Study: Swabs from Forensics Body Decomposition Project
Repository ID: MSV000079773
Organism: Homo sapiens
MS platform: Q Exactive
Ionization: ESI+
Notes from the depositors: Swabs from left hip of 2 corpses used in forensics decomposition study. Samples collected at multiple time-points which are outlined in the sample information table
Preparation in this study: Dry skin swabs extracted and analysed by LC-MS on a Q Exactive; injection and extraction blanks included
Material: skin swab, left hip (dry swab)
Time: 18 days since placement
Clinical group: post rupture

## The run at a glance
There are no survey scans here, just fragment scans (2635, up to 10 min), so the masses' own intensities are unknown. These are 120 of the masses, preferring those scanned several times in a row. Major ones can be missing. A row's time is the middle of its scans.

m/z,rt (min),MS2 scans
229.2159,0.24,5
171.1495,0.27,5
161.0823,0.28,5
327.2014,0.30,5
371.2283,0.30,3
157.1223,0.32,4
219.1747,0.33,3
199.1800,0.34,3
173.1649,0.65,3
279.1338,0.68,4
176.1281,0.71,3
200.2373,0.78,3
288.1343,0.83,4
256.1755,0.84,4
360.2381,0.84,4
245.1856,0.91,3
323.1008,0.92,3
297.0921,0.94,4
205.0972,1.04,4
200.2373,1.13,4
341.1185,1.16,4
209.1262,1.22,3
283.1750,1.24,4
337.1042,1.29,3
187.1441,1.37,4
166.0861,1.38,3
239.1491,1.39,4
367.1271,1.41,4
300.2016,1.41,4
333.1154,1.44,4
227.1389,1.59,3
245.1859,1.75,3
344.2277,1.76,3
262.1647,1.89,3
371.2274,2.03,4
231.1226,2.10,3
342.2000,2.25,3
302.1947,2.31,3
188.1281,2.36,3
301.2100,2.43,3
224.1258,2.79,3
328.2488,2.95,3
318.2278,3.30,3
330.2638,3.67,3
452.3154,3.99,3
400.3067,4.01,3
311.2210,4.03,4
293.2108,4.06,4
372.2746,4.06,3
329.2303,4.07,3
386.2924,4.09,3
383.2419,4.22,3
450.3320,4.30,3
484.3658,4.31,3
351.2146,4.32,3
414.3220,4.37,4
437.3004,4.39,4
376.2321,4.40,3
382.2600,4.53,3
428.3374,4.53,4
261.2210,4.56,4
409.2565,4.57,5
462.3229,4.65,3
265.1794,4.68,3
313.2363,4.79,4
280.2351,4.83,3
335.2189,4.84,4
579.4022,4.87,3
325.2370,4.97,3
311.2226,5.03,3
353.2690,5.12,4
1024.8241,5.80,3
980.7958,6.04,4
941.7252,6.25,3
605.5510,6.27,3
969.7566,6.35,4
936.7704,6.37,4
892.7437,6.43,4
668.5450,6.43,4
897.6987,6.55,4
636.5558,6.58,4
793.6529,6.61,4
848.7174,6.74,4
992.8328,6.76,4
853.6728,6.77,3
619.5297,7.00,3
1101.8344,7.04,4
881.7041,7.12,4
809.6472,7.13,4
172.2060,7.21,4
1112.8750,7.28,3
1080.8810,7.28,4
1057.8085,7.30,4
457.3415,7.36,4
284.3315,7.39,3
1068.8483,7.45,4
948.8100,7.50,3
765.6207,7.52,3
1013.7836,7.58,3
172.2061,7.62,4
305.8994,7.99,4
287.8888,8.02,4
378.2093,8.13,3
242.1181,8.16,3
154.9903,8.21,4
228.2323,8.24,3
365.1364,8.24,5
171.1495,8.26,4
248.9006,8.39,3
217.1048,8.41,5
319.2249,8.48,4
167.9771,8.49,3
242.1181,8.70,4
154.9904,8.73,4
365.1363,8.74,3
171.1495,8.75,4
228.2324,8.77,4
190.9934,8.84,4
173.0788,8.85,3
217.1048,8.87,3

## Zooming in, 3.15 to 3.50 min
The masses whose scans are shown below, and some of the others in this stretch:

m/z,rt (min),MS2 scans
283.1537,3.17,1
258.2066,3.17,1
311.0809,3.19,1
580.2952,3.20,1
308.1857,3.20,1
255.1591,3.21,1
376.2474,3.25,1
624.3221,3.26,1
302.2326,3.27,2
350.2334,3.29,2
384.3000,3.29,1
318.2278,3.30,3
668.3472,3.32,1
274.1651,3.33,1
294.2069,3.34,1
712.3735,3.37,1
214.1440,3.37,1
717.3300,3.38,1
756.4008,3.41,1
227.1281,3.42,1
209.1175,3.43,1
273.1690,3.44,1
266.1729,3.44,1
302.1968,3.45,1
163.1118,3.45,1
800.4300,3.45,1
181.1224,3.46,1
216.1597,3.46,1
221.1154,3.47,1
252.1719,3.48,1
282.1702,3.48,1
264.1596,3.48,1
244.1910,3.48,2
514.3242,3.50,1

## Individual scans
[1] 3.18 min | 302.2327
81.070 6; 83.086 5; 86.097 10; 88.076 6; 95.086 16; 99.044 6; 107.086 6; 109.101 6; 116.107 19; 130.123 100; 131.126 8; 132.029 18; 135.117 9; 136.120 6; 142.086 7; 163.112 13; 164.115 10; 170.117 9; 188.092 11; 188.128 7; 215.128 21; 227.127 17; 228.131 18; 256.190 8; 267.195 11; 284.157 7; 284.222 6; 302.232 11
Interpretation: Tentative composition C16H32NO4+. Estimated probability 0.76.
Peaks: 302.232: C16H32NO4+ precursor; 284.222: C16H30NO3+; 267.195: C16H27O3+; 256.190: C14H26NO3+; 215.128: C11H19O4+; 188.128: C9H18NO3+; 188.092: C8H14NO4+; 170.117: C9H16NO2+; 163.112: C11H15O+; 142.086: C7H12NO2+; 135.117: C10H15+; 132.029: C4H6NO4+; 130.123: C7H16NO+; 116.107: C6H14NO+; 109.101: C8H13+; 107.086: C8H11+; 99.044: C5H7O2+; 95.086: C7H11+; 88.076: C4H10NO+; 86.097: C5H12N+; 83.086: C6H11+; 81.070: C6H9+

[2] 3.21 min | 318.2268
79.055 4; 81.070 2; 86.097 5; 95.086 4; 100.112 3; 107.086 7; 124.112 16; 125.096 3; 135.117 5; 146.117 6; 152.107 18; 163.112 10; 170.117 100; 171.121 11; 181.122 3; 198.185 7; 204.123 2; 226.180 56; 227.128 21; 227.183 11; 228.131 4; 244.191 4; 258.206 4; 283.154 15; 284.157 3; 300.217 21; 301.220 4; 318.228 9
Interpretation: Tentative composition C16H32NO5+. Estimated probability 0.66.
Peaks: 318.228: C16H32NO5+ precursor; 300.217: C16H30NO4+; 258.206: C14H28NO3+; 244.191: C13H26NO3+; 226.180: C13H24NO2+; 198.185: C12H24NO+; 170.117: C9H16NO2+; 163.112: C11H15O+; 152.107: C9H14NO+; 146.117: C7H16NO2+; 135.117: C10H15+; 124.112: C8H14N+; 107.086: C8H11+; 95.086: C7H11+; 86.097: C5H12N+

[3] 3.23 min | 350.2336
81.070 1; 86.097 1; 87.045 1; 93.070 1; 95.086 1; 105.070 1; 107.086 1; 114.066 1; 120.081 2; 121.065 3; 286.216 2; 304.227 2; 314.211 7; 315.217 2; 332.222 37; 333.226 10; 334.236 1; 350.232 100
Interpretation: Tentative formulas, best first: C20H32NO4+ 0.85. Under C20H32NO4+: peaks explained: 332.222 C20H30NO3+, 314.211 C20H28NO2+, 304.227 C19H30NO2+, 286.216 C19H28NO+, 121.065 C8H9O+, 120.081 C8H10N+.

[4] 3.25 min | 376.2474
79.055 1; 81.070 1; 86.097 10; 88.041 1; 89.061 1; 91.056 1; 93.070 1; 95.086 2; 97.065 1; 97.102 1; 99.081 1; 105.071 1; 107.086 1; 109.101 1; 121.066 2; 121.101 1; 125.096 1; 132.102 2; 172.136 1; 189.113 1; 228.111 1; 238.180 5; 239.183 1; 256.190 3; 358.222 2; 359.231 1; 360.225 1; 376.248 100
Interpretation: Tentative composition C22H34NO4+. Estimated probability 0.86.
Peaks: 376.248: C22H34NO4+ precursor; 256.190: C14H26NO3+; 238.180: C14H24NO2+; 189.113: C9H17O4+; 132.102: C6H14NO2+; 125.096: C8H13O+; 109.101: C8H13+; 107.086: C8H11+; 99.081: C6H11O+; 97.102: C7H13+; 97.065: C6H9O+; 95.086: C7H11+; 93.070: C7H9+; 86.097: C5H12N+; 81.070: C6H9+; 79.055: C6H7+

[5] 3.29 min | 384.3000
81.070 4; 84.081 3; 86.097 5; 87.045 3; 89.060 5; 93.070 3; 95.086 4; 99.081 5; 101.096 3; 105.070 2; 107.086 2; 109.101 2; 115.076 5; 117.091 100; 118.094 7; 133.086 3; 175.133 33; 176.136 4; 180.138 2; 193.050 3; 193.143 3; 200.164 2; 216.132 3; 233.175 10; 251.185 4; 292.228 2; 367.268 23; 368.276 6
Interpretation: By mass alone: 117.091 C6H13O2+, 115.076 C6H11O2+, 89.060 C4H9O2+, 86.097 C5H12N+.

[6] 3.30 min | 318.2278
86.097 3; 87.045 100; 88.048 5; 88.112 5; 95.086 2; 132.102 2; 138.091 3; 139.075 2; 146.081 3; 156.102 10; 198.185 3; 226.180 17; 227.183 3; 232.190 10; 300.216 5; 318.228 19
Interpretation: C16H32NO5+ fits the precursor's mass; [M+H]+ of C16H31NO5. Structure not assigned.
Peaks: 318.228: C16H32NO5+ precursor; 300.216: C16H30NO4+; 232.190: C12H26NO3+; 226.180: C13H24NO2+; 156.102: C8H14NO2+; 88.112: C5H14N+; 87.045: C4H7O2+

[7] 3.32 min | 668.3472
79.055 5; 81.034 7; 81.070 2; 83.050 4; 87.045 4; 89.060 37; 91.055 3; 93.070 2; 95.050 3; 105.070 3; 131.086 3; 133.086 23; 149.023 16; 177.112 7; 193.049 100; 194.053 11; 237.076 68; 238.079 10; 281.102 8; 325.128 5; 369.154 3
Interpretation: Likely formula C30H50O15 ([M+NH4]+, ion C30H54NO15+). Estimated probability 0.96. Class: Benzene and substituted derivatives.
Peaks: 325.128: C16H21O7+; 281.102: C14H17O6+; 237.076: C12H13O5+; 193.049: C10H9O4+; 177.112: C8H17O4+; 149.023: C8H5O3+; 133.086: C6H13O3+; 89.060: C4H9O2+; 81.034: C5H5O+; 79.055: C6H7+

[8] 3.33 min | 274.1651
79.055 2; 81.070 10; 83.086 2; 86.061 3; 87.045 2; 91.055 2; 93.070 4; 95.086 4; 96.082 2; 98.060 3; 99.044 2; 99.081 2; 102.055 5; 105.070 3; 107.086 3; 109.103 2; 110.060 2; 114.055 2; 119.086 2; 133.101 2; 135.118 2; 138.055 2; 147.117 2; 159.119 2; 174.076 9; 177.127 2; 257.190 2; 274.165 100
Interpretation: Tentative formulas, best first: C13H24NO5+ 0.67. Top candidate: [M+H]+ of C13H23NO5. Under C13H24NO5+: peaks explained: 177.127 C12H17O+, 174.076 C7H12NO4+, 147.117 C11H15+, 138.055 C7H8NO2+, 133.101 C10H13+, 119.086 C9H11+, 114.055 C5H8NO2+, 110.060 C6H8NO+, 107.086 C8H11+, 105.070 C8H9+, 102.055 C4H8NO2+, 99.081 C6H11O+, 99.044 C5H7O2+, 98.060 C5H8NO+, 95.086 C7H11+, 93.070 C7H9+, 91.055 C7H7+, 87.045 C4H7O2+, 86.061 C4H8NO+, 83.086 C6H11+, 81.070 C6H9+, 79.055 C6H7+.

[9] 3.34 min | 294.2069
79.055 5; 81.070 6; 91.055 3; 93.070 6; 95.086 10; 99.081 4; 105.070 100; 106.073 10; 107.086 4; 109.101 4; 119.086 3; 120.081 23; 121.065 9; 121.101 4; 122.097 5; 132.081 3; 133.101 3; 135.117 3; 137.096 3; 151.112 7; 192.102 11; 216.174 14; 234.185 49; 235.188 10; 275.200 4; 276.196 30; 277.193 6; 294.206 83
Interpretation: The ion is C17H28NO3+. Estimated probability 1.00.
Peaks: 294.206: C17H28NO3+ precursor; 276.196: C17H26NO2+; 234.185: C15H24NO+; 216.174: C15H22N+; 192.102: C11H14NO2+; 151.112: C10H15O+; 122.097: C8H12N+; 121.065: C8H9O+; 120.081: C8H10N+; 109.101: C8H13+; 107.086: C8H11+; 105.070: C8H9+; 99.081: C6H11O+; 95.086: C7H11+; 93.070: C7H9+; 81.070: C6H9+; 79.055: C6H7+

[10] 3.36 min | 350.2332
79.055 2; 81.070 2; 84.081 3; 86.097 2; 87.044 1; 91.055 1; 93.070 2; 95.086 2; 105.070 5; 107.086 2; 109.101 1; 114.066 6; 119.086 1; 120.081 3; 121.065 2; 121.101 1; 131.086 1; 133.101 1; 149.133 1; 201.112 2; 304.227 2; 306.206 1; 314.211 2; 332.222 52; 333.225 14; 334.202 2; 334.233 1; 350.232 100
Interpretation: The ion is best explained as C20H32NO4+.
Peaks: 350.232: C20H32NO4+ precursor; 332.222: C20H30NO3+; 201.112: C10H17O4+; 120.081: C8H10N+; 105.070: C8H9+; 93.070: C7H9+; 86.097: C5H12N+; 84.081: C5H10N+; 81.070: C6H9+

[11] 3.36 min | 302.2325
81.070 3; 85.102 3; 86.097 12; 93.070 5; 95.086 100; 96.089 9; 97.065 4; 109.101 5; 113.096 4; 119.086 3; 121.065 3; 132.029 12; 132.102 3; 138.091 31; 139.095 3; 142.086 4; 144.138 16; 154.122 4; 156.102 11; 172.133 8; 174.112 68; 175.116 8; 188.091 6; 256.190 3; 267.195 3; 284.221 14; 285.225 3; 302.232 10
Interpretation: Likely formula C16H31NO4 ([M+H]+, ion C16H32NO4+). Estimated probability 0.84.
Peaks: 302.232: C16H32NO4+ precursor; 284.221: C16H30NO3+; 188.091: C8H14NO4+; 174.112: C8H16NO3+; 172.133: C9H18NO2+; 156.102: C8H14NO2+; 154.122: C9H16NO+; 144.138: C8H18NO+; 138.091: C8H12NO+; 132.029: C4H6NO4+; 113.096: C7H13O+; 109.101: C8H13+; 97.065: C6H9O+; 95.086: C7H11+; 93.070: C7H9+; 86.097: C5H12N+

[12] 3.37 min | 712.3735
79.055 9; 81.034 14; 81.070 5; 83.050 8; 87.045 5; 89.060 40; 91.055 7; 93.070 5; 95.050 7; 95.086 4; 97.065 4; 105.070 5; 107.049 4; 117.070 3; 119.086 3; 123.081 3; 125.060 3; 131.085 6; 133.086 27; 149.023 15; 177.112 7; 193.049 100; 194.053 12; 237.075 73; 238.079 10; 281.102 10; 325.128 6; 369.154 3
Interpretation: Likely formula C32H54O16 ([M+NH4]+, ion C32H58NO16+). Estimated probability 0.94. Class: Benzene and substituted derivatives.
Peaks: 325.128: C16H21O7+; 281.102: C14H17O6+; 237.075: C12H13O5+; 193.049: C10H9O4+; 177.112: C8H17O4+; 149.023: C8H5O3+; 133.086: C6H13O3+; 131.085: C10H11+; 107.049: C7H7O+; 105.070: C8H9+; 95.050: C6H7O+; 93.070: C7H9+; 91.055: C7H7+; 89.060: C4H9O2+; 87.045: C4H7O2+; 83.050: C5H7O+; 81.070: C6H9+; 81.034: C5H5O+; 79.055: C6H7+
Ranked candidates for C32H54O16 [M+NH4]+: O=C(OCCOCCOCCOCCOCCOCCO)c1ccccc1C(=O)OCCOCCOCCOCCOCCOCCO (in silico) (0.09); O=C(OCCOCCOCCOCCOCCOCCO)c1ccc(C(=O)OCCOCCOCCOCCOCCOCCO)cc1 (in silico) (0.03); none of these (0.88)

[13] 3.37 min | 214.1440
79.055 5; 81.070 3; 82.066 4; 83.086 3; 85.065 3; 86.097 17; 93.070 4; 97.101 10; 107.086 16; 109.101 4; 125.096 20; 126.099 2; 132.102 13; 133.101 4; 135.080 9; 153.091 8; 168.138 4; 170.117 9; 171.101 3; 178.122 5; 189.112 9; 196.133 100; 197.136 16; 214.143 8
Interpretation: The ion is C11H20NO3+. Estimated probability 1.00.
Peaks: 214.143: C11H20NO3+ precursor; 196.133: C11H18NO2+; 178.122: C11H16NO+; 170.117: C9H16NO2+; 168.138: C10H18NO+; 153.091: C9H13O2+; 135.080: C9H11O+; 132.102: C6H14NO2+; 125.096: C8H13O+; 109.101: C8H13+; 107.086: C8H11+; 97.101: C7H13+; 86.097: C5H12N+; 79.055: C6H7+

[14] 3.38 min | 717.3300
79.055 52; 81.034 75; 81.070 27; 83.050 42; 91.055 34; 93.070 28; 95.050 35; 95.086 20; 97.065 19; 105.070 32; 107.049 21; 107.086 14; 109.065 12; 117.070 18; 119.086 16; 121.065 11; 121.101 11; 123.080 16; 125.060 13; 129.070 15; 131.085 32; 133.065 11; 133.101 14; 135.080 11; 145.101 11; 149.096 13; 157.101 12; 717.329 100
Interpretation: Appears at about the same time as scan 12, and together they fit one molecule, C32H54O16, as [M+NH4]+ there and [M+Na]+ here. That would make the ion C32H54NaO16+.
Peaks: 717.329: C32H54NaO16+ precursor; 157.101: C12H13+; 149.096: C10H13O+; 145.101: C11H13+; 135.080: C9H11O+; 133.101: C10H13+; 133.065: C9H9O+; 131.085: C10H11+; 129.070: C10H9+; 125.060: C7H9O2+; 123.080: C8H11O+; 121.065: C8H9O+; 119.086: C9H11+; 117.070: C9H9+; 109.065: C7H9O+; 107.086: C8H11+; 107.049: C7H7O+; 105.070: C8H9+; 97.065: C6H9O+; 95.086: C7H11+; 95.050: C6H7O+; 93.070: C7H9+; 91.055: C7H7+; 83.050: C5H7O+; 81.070: C6H9+; 81.034: C5H5O+; 79.055: C6H7+

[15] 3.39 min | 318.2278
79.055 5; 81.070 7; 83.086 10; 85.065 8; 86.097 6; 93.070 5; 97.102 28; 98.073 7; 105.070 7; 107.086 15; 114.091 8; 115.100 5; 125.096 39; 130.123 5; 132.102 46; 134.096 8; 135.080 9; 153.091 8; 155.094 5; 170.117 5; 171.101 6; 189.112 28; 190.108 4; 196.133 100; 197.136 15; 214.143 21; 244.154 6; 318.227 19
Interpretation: Tentative formulas, best first: C16H32NO5+ 0.41. By mass alone: 125.096 C8H13O+, 114.091 C6H12NO+, 107.086 C8H11+, 105.070 C8H9+, 97.102 C7H13+, 93.070 C7H9+, 86.097 C5H12N+, 85.065 C5H9O+, 83.086 C6H11+, 81.070 C6H9+, 79.055 C6H7+.

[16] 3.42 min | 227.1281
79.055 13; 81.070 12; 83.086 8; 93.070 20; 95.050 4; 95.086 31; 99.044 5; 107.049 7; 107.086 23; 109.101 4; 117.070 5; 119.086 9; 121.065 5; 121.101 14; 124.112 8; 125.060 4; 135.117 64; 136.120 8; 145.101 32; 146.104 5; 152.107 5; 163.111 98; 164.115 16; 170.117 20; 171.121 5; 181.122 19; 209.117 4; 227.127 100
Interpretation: The ion is C12H19O4+. Estimated probability 1.00.
Peaks: 227.127: C12H19O4+ precursor; 209.117: C12H17O3+; 181.122: C11H17O2+; 163.111: C11H15O+; 145.101: C11H13+; 135.117: C10H15+; 125.060: C7H9O2+; 121.065: C8H9O+; 119.086: C9H11+; 117.070: C9H9+; 107.086: C8H11+; 107.049: C7H7O+; 99.044: C5H7O2+; 95.086: C7H11+; 95.050: C6H7O+; 93.070: C7H9+; 83.086: C6H11+; 81.070: C6H9+; 79.055: C6H7+

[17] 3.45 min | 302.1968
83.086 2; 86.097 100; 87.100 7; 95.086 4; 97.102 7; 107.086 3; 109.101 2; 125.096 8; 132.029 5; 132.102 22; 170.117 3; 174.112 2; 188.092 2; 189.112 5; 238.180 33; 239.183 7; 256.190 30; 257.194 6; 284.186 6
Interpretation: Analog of 3-hydroxypentanoyl leucine (CCC(O)CC(=O)NC(CC(C)C)C(=O)O); mass difference +70.0419, +C4H6O. Likely C15H27NO5, observed as [M+H]+. The formula is firmer than the structure.
Peaks: 284.186: C15H26NO4+; 256.190: C14H26NO3+; 238.180: C14H24NO2+; 170.117: C9H16NO2+; 132.102: C6H14NO2+; 125.096: C8H13O+; 86.097: C5H12N+

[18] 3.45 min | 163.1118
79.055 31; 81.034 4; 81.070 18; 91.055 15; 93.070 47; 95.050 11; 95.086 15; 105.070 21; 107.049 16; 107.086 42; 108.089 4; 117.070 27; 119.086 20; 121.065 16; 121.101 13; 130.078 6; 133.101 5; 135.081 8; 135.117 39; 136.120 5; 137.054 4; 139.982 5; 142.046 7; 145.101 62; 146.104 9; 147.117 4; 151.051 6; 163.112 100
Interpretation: The ion is C11H15O+. Estimated probability 1.00.
Peaks: 163.112: C11H15O+ precursor; 145.101: C11H13+; 135.117: C10H15+; 135.081: C9H11O+; 133.101: C10H13+; 121.065: C8H9O+; 119.086: C9H11+; 117.070: C9H9+; 107.086: C8H11+; 107.049: C7H7O+; 105.070: C8H9+; 95.086: C7H11+; 95.050: C6H7O+; 93.070: C7H9+; 91.055: C7H7+; 81.070: C6H9+; 81.034: C5H5O+; 79.055: C6H7+

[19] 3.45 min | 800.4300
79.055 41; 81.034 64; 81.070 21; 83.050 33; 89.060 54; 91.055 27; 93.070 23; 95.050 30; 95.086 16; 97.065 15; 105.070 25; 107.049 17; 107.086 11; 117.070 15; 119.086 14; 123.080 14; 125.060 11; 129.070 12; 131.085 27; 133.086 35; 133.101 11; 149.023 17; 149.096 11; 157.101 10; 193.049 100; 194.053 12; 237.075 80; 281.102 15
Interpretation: By mass alone: 157.101 C12H13+, 133.101 C10H13+, 131.085 C10H11+, 129.070 C10H9+, 125.060 C7H9O2+, 123.080 C8H11O+, 119.086 C9H11+, 117.070 C9H9+, 107.086 C8H11+, 107.049 C7H7O+, 105.070 C8H9+, 97.065 C6H9O+, 95.086 C7H11+, 95.050 C6H7O+, 93.070 C7H9+, 91.055 C7H7+, 89.060 C4H9O2+, 83.050 C5H7O+, 81.070 C6H9+, 81.034 C5H5O+, 79.055 C6H7+. Possible markers: 91.055 (benzyl or tropylium), 89.060 (polyethylene glycol unit).

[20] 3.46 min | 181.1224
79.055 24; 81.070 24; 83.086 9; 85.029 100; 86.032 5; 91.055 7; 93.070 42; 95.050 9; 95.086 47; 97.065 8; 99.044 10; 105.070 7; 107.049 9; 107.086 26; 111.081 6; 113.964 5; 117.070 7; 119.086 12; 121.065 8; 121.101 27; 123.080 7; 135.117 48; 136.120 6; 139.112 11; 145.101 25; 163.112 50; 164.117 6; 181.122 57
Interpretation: The ion is C11H17O2+. Estimated probability 1.00.
Peaks: 181.122: C11H17O2+ precursor; 163.112: C11H15O+; 145.101: C11H13+; 139.112: C9H15O+; 135.117: C10H15+; 123.080: C8H11O+; 121.065: C8H9O+; 119.086: C9H11+; 117.070: C9H9+; 111.081: C7H11O+; 107.086: C8H11+; 107.049: C7H7O+; 105.070: C8H9+; 99.044: C5H7O2+; 97.065: C6H9O+; 95.086: C7H11+; 95.050: C6H7O+; 93.070: C7H9+; 91.055: C7H7+; 85.029: C4H5O2+; 83.086: C6H11+; 81.070: C6H9+; 79.055: C6H7+

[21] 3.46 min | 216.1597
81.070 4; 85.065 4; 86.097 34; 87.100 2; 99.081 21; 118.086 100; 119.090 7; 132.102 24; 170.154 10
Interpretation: Likely formula C11H21NO3 ([M+H]+, ion C11H22NO3+). Estimated probability 0.98. Class: Carboxylic acids and derivatives.
Peaks: 170.154: C10H20NO+; 132.102: C6H14NO2+; 118.086: C5H12NO2+; 99.081: C6H11O+; 86.097: C5H12N+; 85.065: C5H9O+

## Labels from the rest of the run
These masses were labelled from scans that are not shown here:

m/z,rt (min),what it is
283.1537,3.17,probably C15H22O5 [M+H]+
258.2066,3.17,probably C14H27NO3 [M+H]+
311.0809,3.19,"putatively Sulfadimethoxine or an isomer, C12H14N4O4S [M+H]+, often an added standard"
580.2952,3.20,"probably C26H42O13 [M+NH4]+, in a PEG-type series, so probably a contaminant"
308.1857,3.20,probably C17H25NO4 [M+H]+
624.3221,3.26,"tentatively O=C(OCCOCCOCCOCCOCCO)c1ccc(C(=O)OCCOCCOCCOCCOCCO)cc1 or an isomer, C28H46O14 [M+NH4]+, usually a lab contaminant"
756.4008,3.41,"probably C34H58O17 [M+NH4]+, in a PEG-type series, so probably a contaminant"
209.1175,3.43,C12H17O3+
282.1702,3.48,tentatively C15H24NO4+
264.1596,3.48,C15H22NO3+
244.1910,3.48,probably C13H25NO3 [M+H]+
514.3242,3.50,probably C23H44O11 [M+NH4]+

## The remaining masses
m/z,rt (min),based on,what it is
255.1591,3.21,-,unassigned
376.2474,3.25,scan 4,tentatively C22H34NO4+
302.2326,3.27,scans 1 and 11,probably C16H31NO4 [M+H]+
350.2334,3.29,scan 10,C20H32NO4+
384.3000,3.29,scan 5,unassigned
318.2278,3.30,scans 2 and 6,probably C16H31NO5 [M+H]+
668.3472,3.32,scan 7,"probably C30H50O15 [M+NH4]+, in a PEG-type series, so probably a contaminant"
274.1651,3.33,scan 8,unassigned
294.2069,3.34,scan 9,C17H28NO3+
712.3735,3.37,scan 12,"probably C32H54O16 [M+NH4]+, in a PEG-type series, so probably a contaminant"
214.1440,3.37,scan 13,C11H20NO3+
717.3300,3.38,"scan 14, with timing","probably [M+Na]+ of the molecule that gives 712.3735 (C32H54O16), in a PEG-type series, so probably a contaminant"
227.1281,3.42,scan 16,C12H19O4+
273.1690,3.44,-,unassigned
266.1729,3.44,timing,probably [M+Na]+ of the molecule that gives 244.1910 (C13H25NO3)
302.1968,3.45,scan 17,probably C15H27NO5 [M+H]+
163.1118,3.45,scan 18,C11H15O+
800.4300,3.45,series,"probably an ethoxylated polymer, in a series with steps of C2H4O"
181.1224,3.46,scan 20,C11H17O2+
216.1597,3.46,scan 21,probably C11H21NO3 [M+H]+
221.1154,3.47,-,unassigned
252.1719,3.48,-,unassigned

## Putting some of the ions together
- At 3.37 min, 2 masses probably come from one molecule, C32H54O16, in a PEG-type series, so probably a contaminant: 712.3735 [M+NH4]+ and 717.3300 [M+Na]+.
- At 3.48 min, 2 masses probably come from one molecule, C13H25NO3: 244.1910 [M+H]+ and 266.1729 [M+Na]+.